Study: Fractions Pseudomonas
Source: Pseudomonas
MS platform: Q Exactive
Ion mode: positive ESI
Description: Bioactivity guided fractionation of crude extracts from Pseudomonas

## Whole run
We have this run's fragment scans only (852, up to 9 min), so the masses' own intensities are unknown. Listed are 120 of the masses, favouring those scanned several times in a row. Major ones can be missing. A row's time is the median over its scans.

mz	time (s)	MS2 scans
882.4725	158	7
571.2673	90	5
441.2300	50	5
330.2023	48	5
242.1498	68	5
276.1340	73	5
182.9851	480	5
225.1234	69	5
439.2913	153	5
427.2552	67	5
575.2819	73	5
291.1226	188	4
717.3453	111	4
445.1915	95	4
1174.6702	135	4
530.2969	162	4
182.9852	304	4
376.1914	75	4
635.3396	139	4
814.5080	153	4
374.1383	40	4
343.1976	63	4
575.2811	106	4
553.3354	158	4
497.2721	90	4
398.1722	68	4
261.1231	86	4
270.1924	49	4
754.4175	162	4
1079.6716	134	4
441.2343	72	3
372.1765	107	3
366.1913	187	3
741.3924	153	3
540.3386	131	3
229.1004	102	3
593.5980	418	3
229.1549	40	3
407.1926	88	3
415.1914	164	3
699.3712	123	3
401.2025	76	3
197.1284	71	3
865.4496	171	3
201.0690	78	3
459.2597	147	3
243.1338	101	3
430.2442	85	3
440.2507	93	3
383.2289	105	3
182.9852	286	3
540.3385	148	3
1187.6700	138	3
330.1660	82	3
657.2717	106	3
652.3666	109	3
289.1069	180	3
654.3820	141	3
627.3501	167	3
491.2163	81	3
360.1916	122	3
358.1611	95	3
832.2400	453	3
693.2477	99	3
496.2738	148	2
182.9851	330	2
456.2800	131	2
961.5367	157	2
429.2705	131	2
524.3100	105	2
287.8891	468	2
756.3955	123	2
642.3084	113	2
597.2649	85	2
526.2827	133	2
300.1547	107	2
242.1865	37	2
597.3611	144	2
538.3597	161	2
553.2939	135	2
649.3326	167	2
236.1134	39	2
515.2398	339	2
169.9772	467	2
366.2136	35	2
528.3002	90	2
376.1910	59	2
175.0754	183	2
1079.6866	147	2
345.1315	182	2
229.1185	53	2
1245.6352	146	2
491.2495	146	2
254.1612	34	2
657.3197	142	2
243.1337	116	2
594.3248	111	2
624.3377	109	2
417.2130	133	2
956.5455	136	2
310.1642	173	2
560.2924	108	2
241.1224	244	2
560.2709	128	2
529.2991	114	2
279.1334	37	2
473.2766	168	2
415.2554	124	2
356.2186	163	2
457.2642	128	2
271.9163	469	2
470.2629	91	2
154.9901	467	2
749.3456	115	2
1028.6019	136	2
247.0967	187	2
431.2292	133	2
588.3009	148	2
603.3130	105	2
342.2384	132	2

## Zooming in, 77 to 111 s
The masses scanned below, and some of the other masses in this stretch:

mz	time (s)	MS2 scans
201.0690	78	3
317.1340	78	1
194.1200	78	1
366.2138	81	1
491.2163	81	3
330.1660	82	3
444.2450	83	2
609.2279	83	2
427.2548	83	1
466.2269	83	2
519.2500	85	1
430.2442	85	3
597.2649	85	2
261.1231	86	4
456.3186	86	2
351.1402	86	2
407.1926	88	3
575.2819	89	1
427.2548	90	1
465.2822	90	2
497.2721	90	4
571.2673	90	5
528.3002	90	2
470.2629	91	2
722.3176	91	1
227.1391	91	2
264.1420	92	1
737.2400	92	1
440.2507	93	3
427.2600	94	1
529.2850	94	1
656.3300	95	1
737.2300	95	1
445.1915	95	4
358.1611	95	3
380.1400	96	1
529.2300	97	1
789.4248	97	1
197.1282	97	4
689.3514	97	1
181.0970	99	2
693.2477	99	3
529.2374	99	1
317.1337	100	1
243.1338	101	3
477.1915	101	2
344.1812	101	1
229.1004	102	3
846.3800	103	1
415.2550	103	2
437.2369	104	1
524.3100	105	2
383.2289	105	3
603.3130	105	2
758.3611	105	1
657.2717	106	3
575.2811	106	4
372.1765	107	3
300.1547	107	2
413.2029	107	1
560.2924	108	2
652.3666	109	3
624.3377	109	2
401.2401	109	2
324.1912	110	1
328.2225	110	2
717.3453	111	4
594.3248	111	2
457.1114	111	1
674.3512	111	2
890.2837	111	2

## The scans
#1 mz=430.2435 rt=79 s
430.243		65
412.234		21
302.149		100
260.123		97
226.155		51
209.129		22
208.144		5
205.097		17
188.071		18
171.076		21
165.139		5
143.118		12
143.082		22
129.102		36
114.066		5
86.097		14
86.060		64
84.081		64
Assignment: Tentatively NCCCCC(N)C(=O)N1CCCC1C(=O)NC(Cc1c[nH]c2ccccc12)C(=O)O or a related isomer (C22H31N5O4, [M+H]+). A better scan would help confirm this.
Assigned peaks: 84.081 C5H10N+ | 86.060 C4H8NO+ | 86.097 C5H12N+ | 114.066 C4H8N3O+ | 129.102 C6H13N2O+ | 143.082 C6H11N2O2+ | 143.118 C7H15N2O+ | 165.139 C10H17N2+ | 171.076 C7H11N2O3+ | 188.071 C11H10NO2+ | 205.097 C11H13N2O2+ | 208.144 C11H18N3O+ | 209.129 C11H17N2O2+ | 226.155 C11H20N3O2+ | 302.149 C16H20N3O3+ | 412.234 C22H30N5O3+ loss of H2O | 430.243 C22H32N5O4+ (precursor)

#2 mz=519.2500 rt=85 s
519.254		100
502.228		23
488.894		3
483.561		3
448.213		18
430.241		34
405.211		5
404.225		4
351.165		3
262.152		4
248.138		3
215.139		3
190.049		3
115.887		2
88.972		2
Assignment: Ion C22H36N6NaO7+, likely [M+Na]+ of C22H36N6O7; structure open. Likely class: Polypeptides.
Assigned peaks: 190.049 C10H8NO3+ | 215.139 C10H19N2O3+ | 404.225 C18H31N5NaO4+ | 430.241 C20H33N5NaO4+ loss of C2H3NO3 | 502.228 C22H33N5NaO7+ loss of NH3 | 519.254 C22H36N6NaO7+ (precursor)
Candidates for C22H36N6O7 [M+Na]+, with the chance of each: CCC(C)C(NC(=O)C1CCCN1C(=O)CN)C(=O)N1CCCC1C(=O)NC(CC(N)=O)C(=O)O, p=8% | CC(C)CC(NC(=O)C1CCCN1C(=O)CN)C(=O)N1CCCC1C(=O)NC(CC(N)=O)C(=O)O (in silico), p=3% | something else, p=89%

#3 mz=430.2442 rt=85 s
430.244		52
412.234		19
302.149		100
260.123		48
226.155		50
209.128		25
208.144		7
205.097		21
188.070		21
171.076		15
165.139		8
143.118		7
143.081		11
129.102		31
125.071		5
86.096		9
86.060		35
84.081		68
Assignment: Tentatively NCCCCC(N)C(=O)N1CCCC1C(=O)NC(Cc1c[nH]c2ccccc12)C(=O)O or a related isomer (C22H31N5O4, [M+H]+). A better scan would help confirm this.
Assigned peaks: 84.081 C5H10N+ | 86.060 C4H8NO+ | 86.096 C5H12N+ | 125.071 C6H9N2O+ | 129.102 C6H13N2O+ | 143.081 C6H11N2O2+ | 143.118 C7H15N2O+ | 165.139 C10H17N2+ | 171.076 C7H11N2O3+ | 188.070 C11H10NO2+ | 205.097 C11H13N2O2+ | 208.144 C11H18N3O+ | 209.128 C11H17N2O2+ | 226.155 C11H20N3O2+ | 302.149 C16H20N3O3+ | 412.234 C22H30N5O3+ loss of H2O | 430.244 C22H32N5O4+ (precursor)

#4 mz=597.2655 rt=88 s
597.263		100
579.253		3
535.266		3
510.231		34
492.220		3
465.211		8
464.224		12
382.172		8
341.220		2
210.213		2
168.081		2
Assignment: Ion C27H38N6NaO8+, likely [M+Na]+ of C27H38N6O8; structure open.
Assigned peaks: 168.081 C12H10N+ | 341.220 C19H30N2NaO2+ | 492.220 C24H31N5NaO5+ | 510.231 C24H33N5NaO6+ loss of C3H5NO2 | 579.253 C27H36N6NaO7+ loss of H2O | 597.263 C27H38N6NaO8+ (precursor)
Candidates for C27H38N6O8 [M+Na]+, with the chance of each: NC(=O)CCC(NC(=O)C1CCCN1C(=O)C1CCCN1C(=O)C(N)Cc1ccccc1)C(=O)NC(CO)C(=O)O, p=43% | something else, p=57%

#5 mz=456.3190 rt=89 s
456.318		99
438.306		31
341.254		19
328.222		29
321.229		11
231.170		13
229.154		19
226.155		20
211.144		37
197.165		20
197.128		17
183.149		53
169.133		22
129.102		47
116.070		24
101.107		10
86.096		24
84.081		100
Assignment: Ion C22H42N5O5+, likely [M+H]+ of C22H41N5O5; structure open.
Assigned peaks: 84.081 C5H10N+ | 86.096 C5H12N+ | 101.107 C5H13N2+ | 116.070 C5H10NO2+ | 129.102 C6H13N2O+ | 169.133 C9H17N2O+ | 183.149 C10H19N2O+ | 197.128 C10H17N2O2+ | 197.165 C11H21N2O+ | 211.144 C11H19N2O2+ | 226.155 C11H20N3O2+ | 229.154 C11H21N2O3+ | 231.170 C11H23N2O3+ | 321.229 C17H29N4O2+ | 328.222 C16H30N3O4+ | 341.254 C17H33N4O3+ | 438.306 C22H40N5O4+ loss of H2O | 456.318 C22H42N5O5+ (precursor)

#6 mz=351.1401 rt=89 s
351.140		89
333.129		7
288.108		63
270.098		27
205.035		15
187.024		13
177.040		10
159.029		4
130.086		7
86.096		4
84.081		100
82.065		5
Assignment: Ion C14H27N2O4S2+, likely [M+H]+ of C14H26N2O4S2; structure open.
Assigned peaks: 82.065 C5H8N+ | 84.081 C5H10N+ | 86.096 C5H12N+ | 130.086 C6H12NO2+ | 159.029 C7H11S2+ | 177.040 C7H13OS2+ | 187.024 C8H11OS2+ | 205.035 C8H13O2S2+ | 270.098 C13H20NOS2+ | 288.108 C13H22NO2S2+ loss of CH5NO2 | 333.129 C14H25N2O3S2+ loss of H2O | 351.140 C14H27N2O4S2+ (precursor)

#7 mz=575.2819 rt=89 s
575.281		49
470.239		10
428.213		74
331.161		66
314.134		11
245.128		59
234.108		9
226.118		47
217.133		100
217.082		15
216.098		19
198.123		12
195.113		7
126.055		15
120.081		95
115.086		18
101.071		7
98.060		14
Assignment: Comes out with scan 4, and the two masses fit one molecule, C27H38N6O8, as [M+Na]+ there and [M+H]+ here. [M+H]+ of C27H38N6O8; probably NC(=O)CCC(NC(=O)C1CCCN1C(=O)C1CCCN1C(=O)C(N)Cc1ccccc1)C(=O)NC(CO)C(=O)O or a near isomer.
Assigned peaks: 98.060 C5H8NO+ | 101.071 C4H9N2O+ | 115.086 C5H11N2O+ | 120.081 C8H10N+ | 126.055 C6H8NO2+ | 195.113 C10H15N2O2+ | 198.123 C9H16N3O2+ | 216.098 C8H14N3O4+ | 217.133 C13H17N2O+ | 226.118 C10H16N3O3+ | 234.108 C8H16N3O5+ | 245.128 C14H17N2O2+ | 314.134 C13H20N3O6+ | 331.161 C13H23N4O6+ | 428.213 C18H30N5O7+ | 470.239 C24H32N5O5+ | 575.281 C27H39N6O8+ (precursor)

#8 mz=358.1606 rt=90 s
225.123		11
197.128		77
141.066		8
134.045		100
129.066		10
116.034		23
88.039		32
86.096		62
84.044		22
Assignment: Ion C15H24N3O7+, likely [M+H]+ of C15H23N3O7; structure open.
Assigned peaks: 84.044 C4H6NO+ | 86.096 C5H12N+ | 88.039 C3H6NO2+ | 116.034 C4H6NO3+ | 129.066 C5H9N2O2+ | 134.045 C4H8NO4+ | 141.066 C6H9N2O2+ | 197.128 C10H17N2O2+ | 225.123 C11H17N2O3+
Candidates, with the chance of each: CC(C)CC(NC(=O)C1CCC(=O)N1)C(=O)NC(CC(=O)O)C(=O)O as [M+H]+ (in silico), p=16% | Glu-Leu-Asp, CC(C)CC(NC(=O)C(N)CCC(=O)O)C(=O)NC(CC(=O)O)C(=O)O as [M+H-H2O]+, p=4% | something else, p=80%

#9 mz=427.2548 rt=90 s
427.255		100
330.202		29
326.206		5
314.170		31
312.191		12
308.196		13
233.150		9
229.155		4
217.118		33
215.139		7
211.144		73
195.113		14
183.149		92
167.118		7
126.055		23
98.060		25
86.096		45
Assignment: Ion C20H35N4O6+, likely [M+H]+ of C20H34N4O6; structure open. Likely class: Polypeptides.
Assigned peaks: 86.096 C5H12N+ | 98.060 C5H8NO+ | 126.055 C6H8NO2+ | 167.118 C9H15N2O+ | 183.149 C10H19N2O+ | 195.113 C10H15N2O2+ | 211.144 C11H19N2O2+ | 215.139 C10H19N2O3+ | 217.118 C9H17N2O4+ | 229.155 C11H21N2O3+ | 233.150 C10H21N2O4+ | 308.196 C16H26N3O3+ | 312.191 C15H26N3O4+ | 314.170 C14H24N3O5+ | 326.206 C16H28N3O4+ | 330.202 C15H28N3O5+ loss of C5H7NO | 427.255 C20H35N4O6+ (precursor)
Candidates for C20H34N4O6 [M+H]+, with the chance of each: CC(C)CC(NC(=O)C1CCCN1C(=O)C1CCCN1)C(=O)NC(C(=O)O)C(C)O (in silico), p=10% | CCC(C)C(NC(=O)C1CCCN1C(=O)C1CCCN1)C(=O)NC(C(=O)O)C(C)O (in silico), p=6% | something else, p=84%

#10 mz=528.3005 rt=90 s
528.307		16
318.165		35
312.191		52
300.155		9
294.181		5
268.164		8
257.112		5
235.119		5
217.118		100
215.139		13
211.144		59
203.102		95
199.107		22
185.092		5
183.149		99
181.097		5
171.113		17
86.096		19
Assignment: Ion C24H42N5O8+, likely [M+H]+ of C24H41N5O8; structure open.
Assigned peaks: 86.096 C5H12N+ | 171.113 C8H15N2O2+ | 181.097 C9H13N2O2+ | 183.149 C10H19N2O+ | 185.092 C8H13N2O3+ | 199.107 C9H15N2O3+ | 203.102 C8H15N2O4+ | 211.144 C11H19N2O2+ | 215.139 C10H19N2O3+ | 217.118 C9H17N2O4+ | 235.119 C11H15N4O2+ | 257.112 C11H17N2O5+ | 268.164 C13H22N3O3+ | 294.181 C15H24N3O3+ | 300.155 C13H22N3O5+ | 312.191 C15H26N3O4+ | 318.165 C13H24N3O6+ | 528.307 C24H42N5O8+ (precursor)
Candidates for C24H41N5O8 [M+H]+, with the chance of each: CC(C)CC(NC(=O)C1CCCN1)C(=O)NC(C(=O)N1CCCC1C(=O)NC(C(=O)O)C(C)O)C(C)O (in silico), p=13% | CCC(C)C(NC(=O)C1CCCN1)C(=O)NC(C(=O)N1CCCC1C(=O)NC(C(=O)O)C(C)O)C(C)O (in silico), p=5% | something else, p=82%

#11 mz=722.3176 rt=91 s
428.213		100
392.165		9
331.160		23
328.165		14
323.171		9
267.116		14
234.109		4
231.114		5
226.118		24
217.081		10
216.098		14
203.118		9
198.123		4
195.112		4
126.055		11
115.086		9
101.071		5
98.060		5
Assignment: Ion formula probably C32H48N7O10S+.
Assigned peaks: 98.060 C5H8NO+ | 101.071 C4H9N2O+ | 115.086 C5H11N2O+ | 126.055 C6H8NO2+ | 195.112 C10H15N2O2+ | 198.123 C9H16N3O2+ | 203.118 C12H15N2O+ | 217.081 C8H13N2O5+ | 226.118 C10H16N3O3+ | 231.114 C13H15N2O2+ | 428.213 C18H30N5O7+
Candidates for C32H47N7O10S [M+H]+, with the chance of each: CS(=O)CCC(N)C(=O)NC(Cc1ccccc1)C(=O)N1CCCC1C(=O)N1CCCC1C(=O)NC(CCC(N)=O)C(=O)NC(CO)C(=O)O (in silico), p=10% | something else, p=90%

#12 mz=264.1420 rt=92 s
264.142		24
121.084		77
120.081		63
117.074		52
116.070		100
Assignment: Fragments with one fitting formula: 120.081 C8H10N+.

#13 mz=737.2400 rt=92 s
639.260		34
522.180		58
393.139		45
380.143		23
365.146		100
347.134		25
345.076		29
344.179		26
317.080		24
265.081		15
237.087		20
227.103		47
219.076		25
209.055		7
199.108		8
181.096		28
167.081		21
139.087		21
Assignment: Candidate ion formulas, none certain: C33H41N2O17+ 0.28. Neutral losses: H3PO4 to 639.260. Fragments with one fitting formula: 167.081 C8H11N2O2+, 139.087 C7H11N2O+.

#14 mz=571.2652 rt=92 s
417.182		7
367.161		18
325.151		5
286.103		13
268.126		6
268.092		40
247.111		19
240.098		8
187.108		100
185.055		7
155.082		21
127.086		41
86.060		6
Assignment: Fragments with one fitting formula: 155.082 C7H11N2O2+, 127.086 C6H11N2O+, 86.060 C4H8NO+.

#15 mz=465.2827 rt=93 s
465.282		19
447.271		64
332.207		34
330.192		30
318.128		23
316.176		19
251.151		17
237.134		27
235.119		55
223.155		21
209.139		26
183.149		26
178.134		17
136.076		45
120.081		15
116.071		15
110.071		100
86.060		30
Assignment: Ion C22H37N6O5+, likely [M+H]+ of C22H36N6O5; structure open.
Assigned peaks: 86.060 C4H8NO+ | 110.071 C5H8N3+ | 116.071 C5H10NO2+ | 120.081 C8H10N+ | 136.076 C8H10NO+ | 178.134 C10H16N3+ | 183.149 C10H19N2O+ | 209.139 C10H17N4O+ | 235.119 C11H15N4O2+ | 237.134 C11H17N4O2+ | 251.151 C12H19N4O2+ | 316.176 C16H22N5O2+ | 330.192 C17H24N5O2+ | 332.207 C17H26N5O2+ | 447.271 C22H35N6O4+ loss of H2O | 465.282 C22H37N6O5+ (precursor)
Candidates for C22H36N6O5 [M+H]+, with the chance of each: CC(C)CC(NC(=O)C1CCCN1C(=O)C(N)Cc1cnc[nH]1)C(=O)NC(C(=O)O)C(C)C (in silico), p=8% | CCC(C)C(NC(=O)C1CCCN1C(=O)C(N)Cc1cnc[nH]1)C(=O)NC(C(=O)O)C(C)C (in silico), p=5% | something else, p=87%

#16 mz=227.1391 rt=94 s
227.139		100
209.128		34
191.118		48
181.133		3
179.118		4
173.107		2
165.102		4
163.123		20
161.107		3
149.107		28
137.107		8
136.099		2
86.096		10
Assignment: Ion C11H19N2O3+, likely [M+H]+ of C11H18N2O3; structure open.
Assigned peaks: 86.096 C5H12N+ | 137.107 C8H13N2+ loss of C3H6O3 | 149.107 C9H13N2+ loss of C2H6O3 | 161.107 C10H13N2+ | 163.123 C10H15N2+ loss of CH2O2 + H2O | 165.102 C9H13N2O+ loss of C2H6O2 | 173.107 C11H13N2+ loss of 3 H2O | 179.118 C10H15N2O+ loss of CH4O2 | 181.133 C10H17N2O+ loss of CH2O2 | 191.118 C11H15N2O+ loss of 2 H2O | 209.128 C11H17N2O2+ loss of H2O | 227.139 C11H19N2O3+ (precursor)
Candidates for C11H18N2O3 [M+H]+, with the chance of each: Cc1nc(C)c(CC(O)C(O)CO)nc1C (in silico), p=12% | something else, p=88%

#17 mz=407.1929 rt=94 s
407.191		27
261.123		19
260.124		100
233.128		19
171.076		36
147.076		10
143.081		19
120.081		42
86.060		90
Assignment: Ion C19H27N4O6+, likely [M+H]+ of C19H26N4O6; structure open. Likely class: Carboxylic acids and derivatives.
Assigned peaks: 86.060 C4H8NO+ | 120.081 C8H10N+ | 143.081 C6H11N2O2+ | 147.076 C5H11N2O3+ | 171.076 C7H11N2O3+ | 233.128 C13H17N2O2+ | 260.124 C10H18N3O5+ | 261.123 C14H17N2O3+ | 407.191 C19H27N4O6+ (precursor)
Candidates for C19H26N4O6 [M+H]+, with the chance of each: CC(NC(=O)CNC(=O)C1CC(O)CN1C(=O)C(N)Cc1ccccc1)C(=O)O (in silico), p=20% | something else, p=80%

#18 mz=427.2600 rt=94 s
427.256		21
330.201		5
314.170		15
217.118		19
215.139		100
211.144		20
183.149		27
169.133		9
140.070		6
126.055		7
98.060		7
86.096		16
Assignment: Candidate ion formulas, none certain: C25H35N2O4+ 0.28. Fragments with one fitting formula: 140.070 C7H10NO2+, 126.055 C6H8NO2+, 98.060 C5H8NO+, 86.096 C5H12N+.

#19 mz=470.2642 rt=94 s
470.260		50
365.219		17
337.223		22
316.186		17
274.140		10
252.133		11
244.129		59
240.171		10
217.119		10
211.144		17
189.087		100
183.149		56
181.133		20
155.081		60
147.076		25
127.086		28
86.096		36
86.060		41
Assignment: Ion C21H36N5O7+, likely [M+H]+ of C21H35N5O7; structure open. Likely class: Polypeptides.
Assigned peaks: 86.060 C4H8NO+ | 86.096 C5H12N+ | 127.086 C6H11N2O+ | 147.076 C5H11N2O3+ | 155.081 C7H11N2O2+ | 181.133 C10H17N2O+ | 183.149 C10H19N2O+ | 189.087 C7H13N2O4+ | 211.144 C11H19N2O2+ | 217.119 C9H17N2O4+ | 240.171 C12H22N3O2+ | 244.129 C10H18N3O4+ | 252.133 C12H18N3O3+ | 274.140 C11H20N3O5+ | 316.186 C14H26N3O5+ | 365.219 C18H29N4O4+ | 470.260 C21H36N5O7+ (precursor)
Candidates for C21H35N5O7 [M+H]+, with the chance of each: CCC(C)C(NC(=O)C1CCCN1C(=O)CNC(=O)C1CCCN1)C(=O)NC(CO)C(=O)O (in silico), p=8% | CCC(C)C(NC(=O)C1CCCN1C(=O)C1CCCN1C(=O)CN)C(=O)NC(CO)C(=O)O (in silico), p=3% | something else, p=89%

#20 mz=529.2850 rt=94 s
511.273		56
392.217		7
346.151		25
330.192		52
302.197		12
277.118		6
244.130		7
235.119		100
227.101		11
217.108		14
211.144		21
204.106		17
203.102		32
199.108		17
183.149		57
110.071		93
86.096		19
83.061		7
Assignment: Candidate ion formulas, none certain: C24H41N4O9+ 0.15. Neutral losses: H2O to 511.273. Fragments with one fitting formula: 86.096 C5H12N+, 83.061 C4H7N2+.

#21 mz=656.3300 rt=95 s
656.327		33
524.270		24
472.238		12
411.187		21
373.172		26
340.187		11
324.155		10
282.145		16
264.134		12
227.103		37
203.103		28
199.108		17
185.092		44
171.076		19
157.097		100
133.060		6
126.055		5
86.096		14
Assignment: Fragments with one fitting formula: 171.076 C7H11N2O3+, 157.097 C7H13N2O2+, 126.055 C6H8NO2+, 86.096 C5H12N+.

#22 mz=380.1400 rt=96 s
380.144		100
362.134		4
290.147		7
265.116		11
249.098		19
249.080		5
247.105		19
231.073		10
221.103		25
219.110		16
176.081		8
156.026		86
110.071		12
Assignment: Ion C15H23N3NaO7+, likely [M+Na]+ of C15H23N3O7; structure open.
Assigned peaks: 110.071 C5H8N3+ | 156.026 C4H7NNaO4+ | 176.081 C9H10N3O+ | 219.110 C10H16N2NaO2+ | 231.073 C10H12N2NaO3+ | 247.105 C11H16N2NaO3+ | 249.098 C10H17O7+ | 265.116 C11H18N2NaO4+ | 290.147 C13H21N3NaO3+ loss of C2H2O4 | 380.144 C15H23N3NaO7+ (precursor)

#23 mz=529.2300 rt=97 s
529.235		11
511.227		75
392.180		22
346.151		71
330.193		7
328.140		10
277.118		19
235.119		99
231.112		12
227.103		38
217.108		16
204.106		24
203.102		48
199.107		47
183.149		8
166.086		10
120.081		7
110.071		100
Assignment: Fragments with one fitting formula: 120.081 C8H10N+, 110.071 C5H8N3+.

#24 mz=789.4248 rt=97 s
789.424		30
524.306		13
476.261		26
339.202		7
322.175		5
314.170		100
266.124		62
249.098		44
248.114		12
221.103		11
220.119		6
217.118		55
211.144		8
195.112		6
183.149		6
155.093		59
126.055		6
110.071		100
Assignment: Ion formula probably C36H57N10O10+.
Assigned peaks: 110.071 C5H8N3+ | 126.055 C6H8NO2+ | 155.093 C6H11N4O+ | 183.149 C10H19N2O+ | 195.112 C10H15N2O2+ | 211.144 C11H19N2O2+ | 220.119 C10H14N5O+ | 221.103 C10H13N4O2+ | 248.114 C11H14N5O2+ | 314.170 C14H24N3O5+ | 789.424 C36H57N10O10+ (precursor)
Candidates for C36H56N10O10 [M+H]+, with the chance of each: CC(C)CC(NC(=O)C1CCCN1C(=O)C(CCC(N)=O)NC(=O)C(N)Cc1cnc[nH]1)C(=O)N1CCCC1C(=O)N1CCCC1C(=O)NC(C(=O)O)C(C)O (in silico), p=8% | CCC(C)C(NC(=O)C1CCCN1C(=O)C(CCC(N)=O)NC(=O)C(N)Cc1cnc[nH]1)C(=O)N1CCCC1C(=O)N1CCCC1C(=O)NC(C(=O)O)C(C)O (in silico), p=3% | something else, p=89%

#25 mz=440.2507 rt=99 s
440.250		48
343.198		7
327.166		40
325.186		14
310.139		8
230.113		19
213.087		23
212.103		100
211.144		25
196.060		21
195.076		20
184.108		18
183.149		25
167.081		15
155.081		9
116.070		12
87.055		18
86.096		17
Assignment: Ion C20H34N5O6+, likely [M+H]+ of C20H33N5O6; structure open.
Assigned peaks: 86.096 C5H12N+ | 87.055 C3H7N2O+ | 116.070 C5H10NO2+ | 155.081 C7H11N2O2+ | 167.081 C8H11N2O2+ | 183.149 C10H19N2O+ | 184.108 C8H14N3O2+ | 195.076 C9H11N2O3+ | 196.060 C9H10NO4+ | 211.144 C11H19N2O2+ | 212.103 C9H14N3O3+ | 213.087 C9H13N2O4+ | 230.113 C9H16N3O4+ | 310.139 C14H20N3O5+ | 325.186 C15H25N4O4+ | 327.166 C14H23N4O5+ | 343.198 C15H27N4O5+ loss of C5H7NO | 440.250 C20H34N5O6+ (precursor)
Candidates for C20H33N5O6 [M+H]+, with the chance of each: CC(C)CC(N)C(=O)N1CCCC1C(=O)NC(CC(N)=O)C(=O)N1CCCC1C(=O)O (in silico), p=6% | CCC(C)C(N)C(=O)N1CCCC1C(=O)NC(CC(N)=O)C(=O)N1CCCC1C(=O)O (in silico), p=4% | something else, p=90%

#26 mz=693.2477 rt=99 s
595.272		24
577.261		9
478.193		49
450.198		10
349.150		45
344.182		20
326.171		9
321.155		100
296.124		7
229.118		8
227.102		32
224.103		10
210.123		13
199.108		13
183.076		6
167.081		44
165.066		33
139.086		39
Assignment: Ion formula probably C26H42N6O14P+.
Assigned peaks: 165.066 C8H9N2O2+ | 167.081 C8H11N2O2+ | 199.108 C9H15N2O3+ | 210.123 C10H16N3O2+ | 224.103 C10H14N3O3+ | 595.272 C26H39N6O10+ loss of H3PO4
Candidates for C26H41N6O14P [M+H]+, with the chance of each: CC(NC(=O)C1CCC(=O)N1)C(=O)NC(COP(=O)(O)O)C(=O)N1CCCC1C(=O)NC(CCC(=O)O)C(=O)NC(C(=O)O)C(C)C (in silico), p=13% | something else, p=87%

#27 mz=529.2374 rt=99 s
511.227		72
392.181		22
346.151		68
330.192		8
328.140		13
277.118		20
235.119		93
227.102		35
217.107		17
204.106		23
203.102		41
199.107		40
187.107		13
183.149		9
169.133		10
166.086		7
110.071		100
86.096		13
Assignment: Neutral losses: H2O to 511.227. Fragments with one fitting formula: 110.071 C5H8N3+, 86.096 C5H12N+.

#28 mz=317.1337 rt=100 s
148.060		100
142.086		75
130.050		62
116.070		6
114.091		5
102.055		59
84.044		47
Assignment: Ion C13H21N2O7+, likely [M+H]+ of C13H20N2O7; structure open. Likely class: Carboxylic acids and derivatives.
Assigned peaks: 84.044 C4H6NO+ | 102.055 C4H8NO2+ | 114.091 C6H12NO+ | 116.070 C5H10NO2+ | 130.050 C5H8NO3+ | 142.086 C7H12NO2+ | 148.060 C5H10NO4+
Candidates for C13H20N2O7 [M+H]+, with the chance of each: CC(=O)C(=O)NC(C(=O)NC(CCC(=O)O)C(=O)O)C(C)C (in silico), p=12% | something else, p=88%

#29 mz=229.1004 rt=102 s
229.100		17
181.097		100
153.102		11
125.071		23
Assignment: Tentatively cyclo(methionylpropyl), CSCCC1NC(=O)C2CCCN2C1=O or a related isomer (C10H16N2O2S, [M+H]+).
Assigned peaks: 125.071 C6H9N2O+ | 153.102 C8H13N2O+ loss of C2H4OS | 181.097 C9H13N2O2+ loss of CH4S | 229.100 C10H17N2O2S+ (precursor)

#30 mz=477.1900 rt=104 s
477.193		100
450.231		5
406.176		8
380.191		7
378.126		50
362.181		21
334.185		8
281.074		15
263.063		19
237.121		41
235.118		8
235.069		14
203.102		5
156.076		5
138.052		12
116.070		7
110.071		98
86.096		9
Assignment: Fragments with one fitting formula: 156.076 C6H10N3O2+, 116.070 C5H10NO2+, 110.071 C5H8N3+, 86.096 C5H12N+.

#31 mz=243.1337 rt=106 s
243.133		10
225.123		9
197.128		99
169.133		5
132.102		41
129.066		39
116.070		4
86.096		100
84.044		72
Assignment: Ion C11H19N2O4+, likely [M+H]+ of C11H18N2O4; structure open.
Assigned peaks: 84.044 C4H6NO+ | 86.096 C5H12N+ | 116.070 C5H10NO2+ | 129.066 C5H9N2O2+ | 132.102 C6H14NO2+ | 169.133 C9H17N2O+ loss of C2H2O3 | 197.128 C10H17N2O2+ loss of CH2O2 | 225.123 C11H17N2O3+ loss of H2O | 243.133 C11H19N2O4+ (precursor)
Candidates for C11H18N2O4 [M+H]+, with the chance of each: 3-(5-butan-2-yl-3,6-dioxopiperazin-2-yl)propanoic acid, CCC(C)C1NC(=O)C(CCC(=O)O)NC1=O, p=7% | PyroglutamylIsoleucine, CCC(C)C(NC(=O)C1CCC(=O)N1)C(=O)O, p=6% | Pyroglutamylleucine, CC(C)CC(NC(=O)C1CCC(=O)N1)C(=O)O, p=5% | something else, p=82%

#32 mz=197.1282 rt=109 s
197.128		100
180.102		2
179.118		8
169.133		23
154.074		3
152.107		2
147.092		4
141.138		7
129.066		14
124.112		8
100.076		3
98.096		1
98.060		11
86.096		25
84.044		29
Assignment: Ion formula C10H17N2O2+; adduct and structure open. May be an in-source fragment.
Assigned peaks: 84.044 C4H6NO+ | 86.096 C5H12N+ | 98.060 C5H8NO+ loss of C5H9NO | 98.096 C6H12N+ loss of C4H5NO2 | 100.076 C5H10NO+ loss of C5H7NO | 124.112 C8H14N+ loss of C2H3NO2 | 129.066 C5H9N2O2+ loss of C5H8 | 141.138 C8H17N2+ loss of C2O2 | 147.092 C9H11N2+ | 152.107 C9H14NO+ loss of CH3NO | 169.133 C9H17N2O+ loss of CO | 179.118 C10H15N2O+ loss of H2O | 180.102 C10H14NO2+ loss of NH3 | 197.128 C10H17N2O2+ (precursor)

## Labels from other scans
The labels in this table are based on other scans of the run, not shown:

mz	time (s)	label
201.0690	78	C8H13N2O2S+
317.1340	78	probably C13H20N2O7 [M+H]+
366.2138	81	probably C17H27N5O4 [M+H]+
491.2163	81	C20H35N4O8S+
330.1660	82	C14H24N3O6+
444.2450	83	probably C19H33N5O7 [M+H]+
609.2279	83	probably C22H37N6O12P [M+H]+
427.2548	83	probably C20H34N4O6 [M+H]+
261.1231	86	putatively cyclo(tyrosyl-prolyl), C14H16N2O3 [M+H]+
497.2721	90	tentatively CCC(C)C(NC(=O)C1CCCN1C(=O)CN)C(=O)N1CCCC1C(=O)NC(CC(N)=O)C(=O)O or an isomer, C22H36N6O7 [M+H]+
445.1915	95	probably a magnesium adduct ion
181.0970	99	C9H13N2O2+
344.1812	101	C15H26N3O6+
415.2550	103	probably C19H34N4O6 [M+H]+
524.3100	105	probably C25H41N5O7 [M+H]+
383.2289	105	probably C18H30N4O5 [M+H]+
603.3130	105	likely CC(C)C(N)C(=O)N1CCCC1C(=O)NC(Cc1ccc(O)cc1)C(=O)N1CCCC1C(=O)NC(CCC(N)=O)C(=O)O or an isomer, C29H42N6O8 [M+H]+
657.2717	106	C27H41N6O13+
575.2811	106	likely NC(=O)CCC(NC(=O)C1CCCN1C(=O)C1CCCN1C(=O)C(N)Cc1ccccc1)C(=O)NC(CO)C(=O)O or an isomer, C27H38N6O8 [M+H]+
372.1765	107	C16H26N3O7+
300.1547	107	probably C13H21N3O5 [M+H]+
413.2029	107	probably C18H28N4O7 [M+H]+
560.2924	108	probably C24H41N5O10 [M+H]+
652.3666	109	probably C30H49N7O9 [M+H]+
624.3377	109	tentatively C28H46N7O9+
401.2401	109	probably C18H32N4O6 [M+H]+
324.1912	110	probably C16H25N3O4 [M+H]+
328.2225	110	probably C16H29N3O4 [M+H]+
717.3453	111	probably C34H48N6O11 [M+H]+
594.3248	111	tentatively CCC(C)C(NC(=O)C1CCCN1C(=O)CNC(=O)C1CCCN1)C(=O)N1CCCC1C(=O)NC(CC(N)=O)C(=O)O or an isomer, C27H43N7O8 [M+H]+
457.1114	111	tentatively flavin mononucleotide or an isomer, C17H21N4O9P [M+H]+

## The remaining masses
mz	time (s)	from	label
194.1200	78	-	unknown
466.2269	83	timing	probably [M+Na]+ of the molecule that gives 444.2450 (C19H33N5O7)
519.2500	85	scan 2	probably C22H36N6O7 [M+Na]+
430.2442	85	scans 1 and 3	tentatively NCCCCC(N)C(=O)N1CCCC1C(=O)NC(Cc1c[nH]c2ccccc12)C(=O)O or an isomer, C22H31N5O4 [M+H]+
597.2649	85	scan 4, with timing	probably [M+Na]+ of the molecule that gives 575.2819 (C27H38N6O8)
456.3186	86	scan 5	probably C22H41N5O5 [M+H]+
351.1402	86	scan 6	probably C14H26N2O4S2 [M+H]+
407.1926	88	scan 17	probably C19H26N4O6 [M+H]+
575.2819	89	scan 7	likely NC(=O)CCC(NC(=O)C1CCCN1C(=O)C1CCCN1C(=O)C(N)Cc1ccccc1)C(=O)NC(CO)C(=O)O or an isomer, C27H38N6O8 [M+H]+
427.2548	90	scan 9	probably C20H34N4O6 [M+H]+
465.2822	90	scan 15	probably C22H36N6O5 [M+H]+
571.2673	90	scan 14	unknown
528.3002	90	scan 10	probably C24H41N5O8 [M+H]+
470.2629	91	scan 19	probably C21H35N5O7 [M+H]+
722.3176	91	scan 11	tentatively C32H48N7O10S+
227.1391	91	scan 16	probably C11H18N2O3 [M+H]+
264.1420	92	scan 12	unknown
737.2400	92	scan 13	unknown
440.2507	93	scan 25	probably C20H33N5O6 [M+H]+
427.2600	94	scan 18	unknown
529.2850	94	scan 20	unknown
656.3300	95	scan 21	unknown
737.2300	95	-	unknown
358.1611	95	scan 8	probably C15H23N3O7 [M+H]+
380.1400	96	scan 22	probably C15H23N3O7 [M+Na]+
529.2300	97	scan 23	unknown
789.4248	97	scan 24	tentatively C36H57N10O10+
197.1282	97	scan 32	C10H17N2O2+
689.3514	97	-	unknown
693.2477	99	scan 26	tentatively C26H42N6O14P+
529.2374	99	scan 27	unknown
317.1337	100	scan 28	probably C13H20N2O7 [M+H]+
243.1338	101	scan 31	probably C11H18N2O4 [M+H]+
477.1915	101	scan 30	unknown
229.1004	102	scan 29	tentatively cyclo(methionylpropyl) or an isomer, C10H16N2O2S [M+H]+
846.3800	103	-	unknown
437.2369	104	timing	probably [M+Na]+ of the molecule that gives 415.2550 (C19H34N4O6)
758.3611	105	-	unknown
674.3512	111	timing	probably [M+Na]+ of the molecule that gives 652.3666 (C30H49N7O9)
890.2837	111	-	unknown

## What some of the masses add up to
- At 83 s, 2 masses probably come from one molecule, C19H33N5O7: 444.2450 [M+H]+ and 466.2269 [M+Na]+.
- At 89 s, 2 masses probably come from one molecule, likely NC(=O)CCC(NC(=O)C1CCCN1C(=O)C1CCCN1C(=O)C(N)Cc1ccccc1)C(=O)NC(CO)C(=O)O or an isomer (C27H38N6O8): 575.2819 [M+H]+ and 597.2649 [M+Na]+.
- At 103 s, 2 masses probably come from one molecule, C19H34N4O6: 415.2550 [M+H]+ and 437.2369 [M+Na]+.
- At 109 s, 2 masses probably come from one molecule, C30H49N7O9: 652.3666 [M+H]+ and 674.3512 [M+Na]+.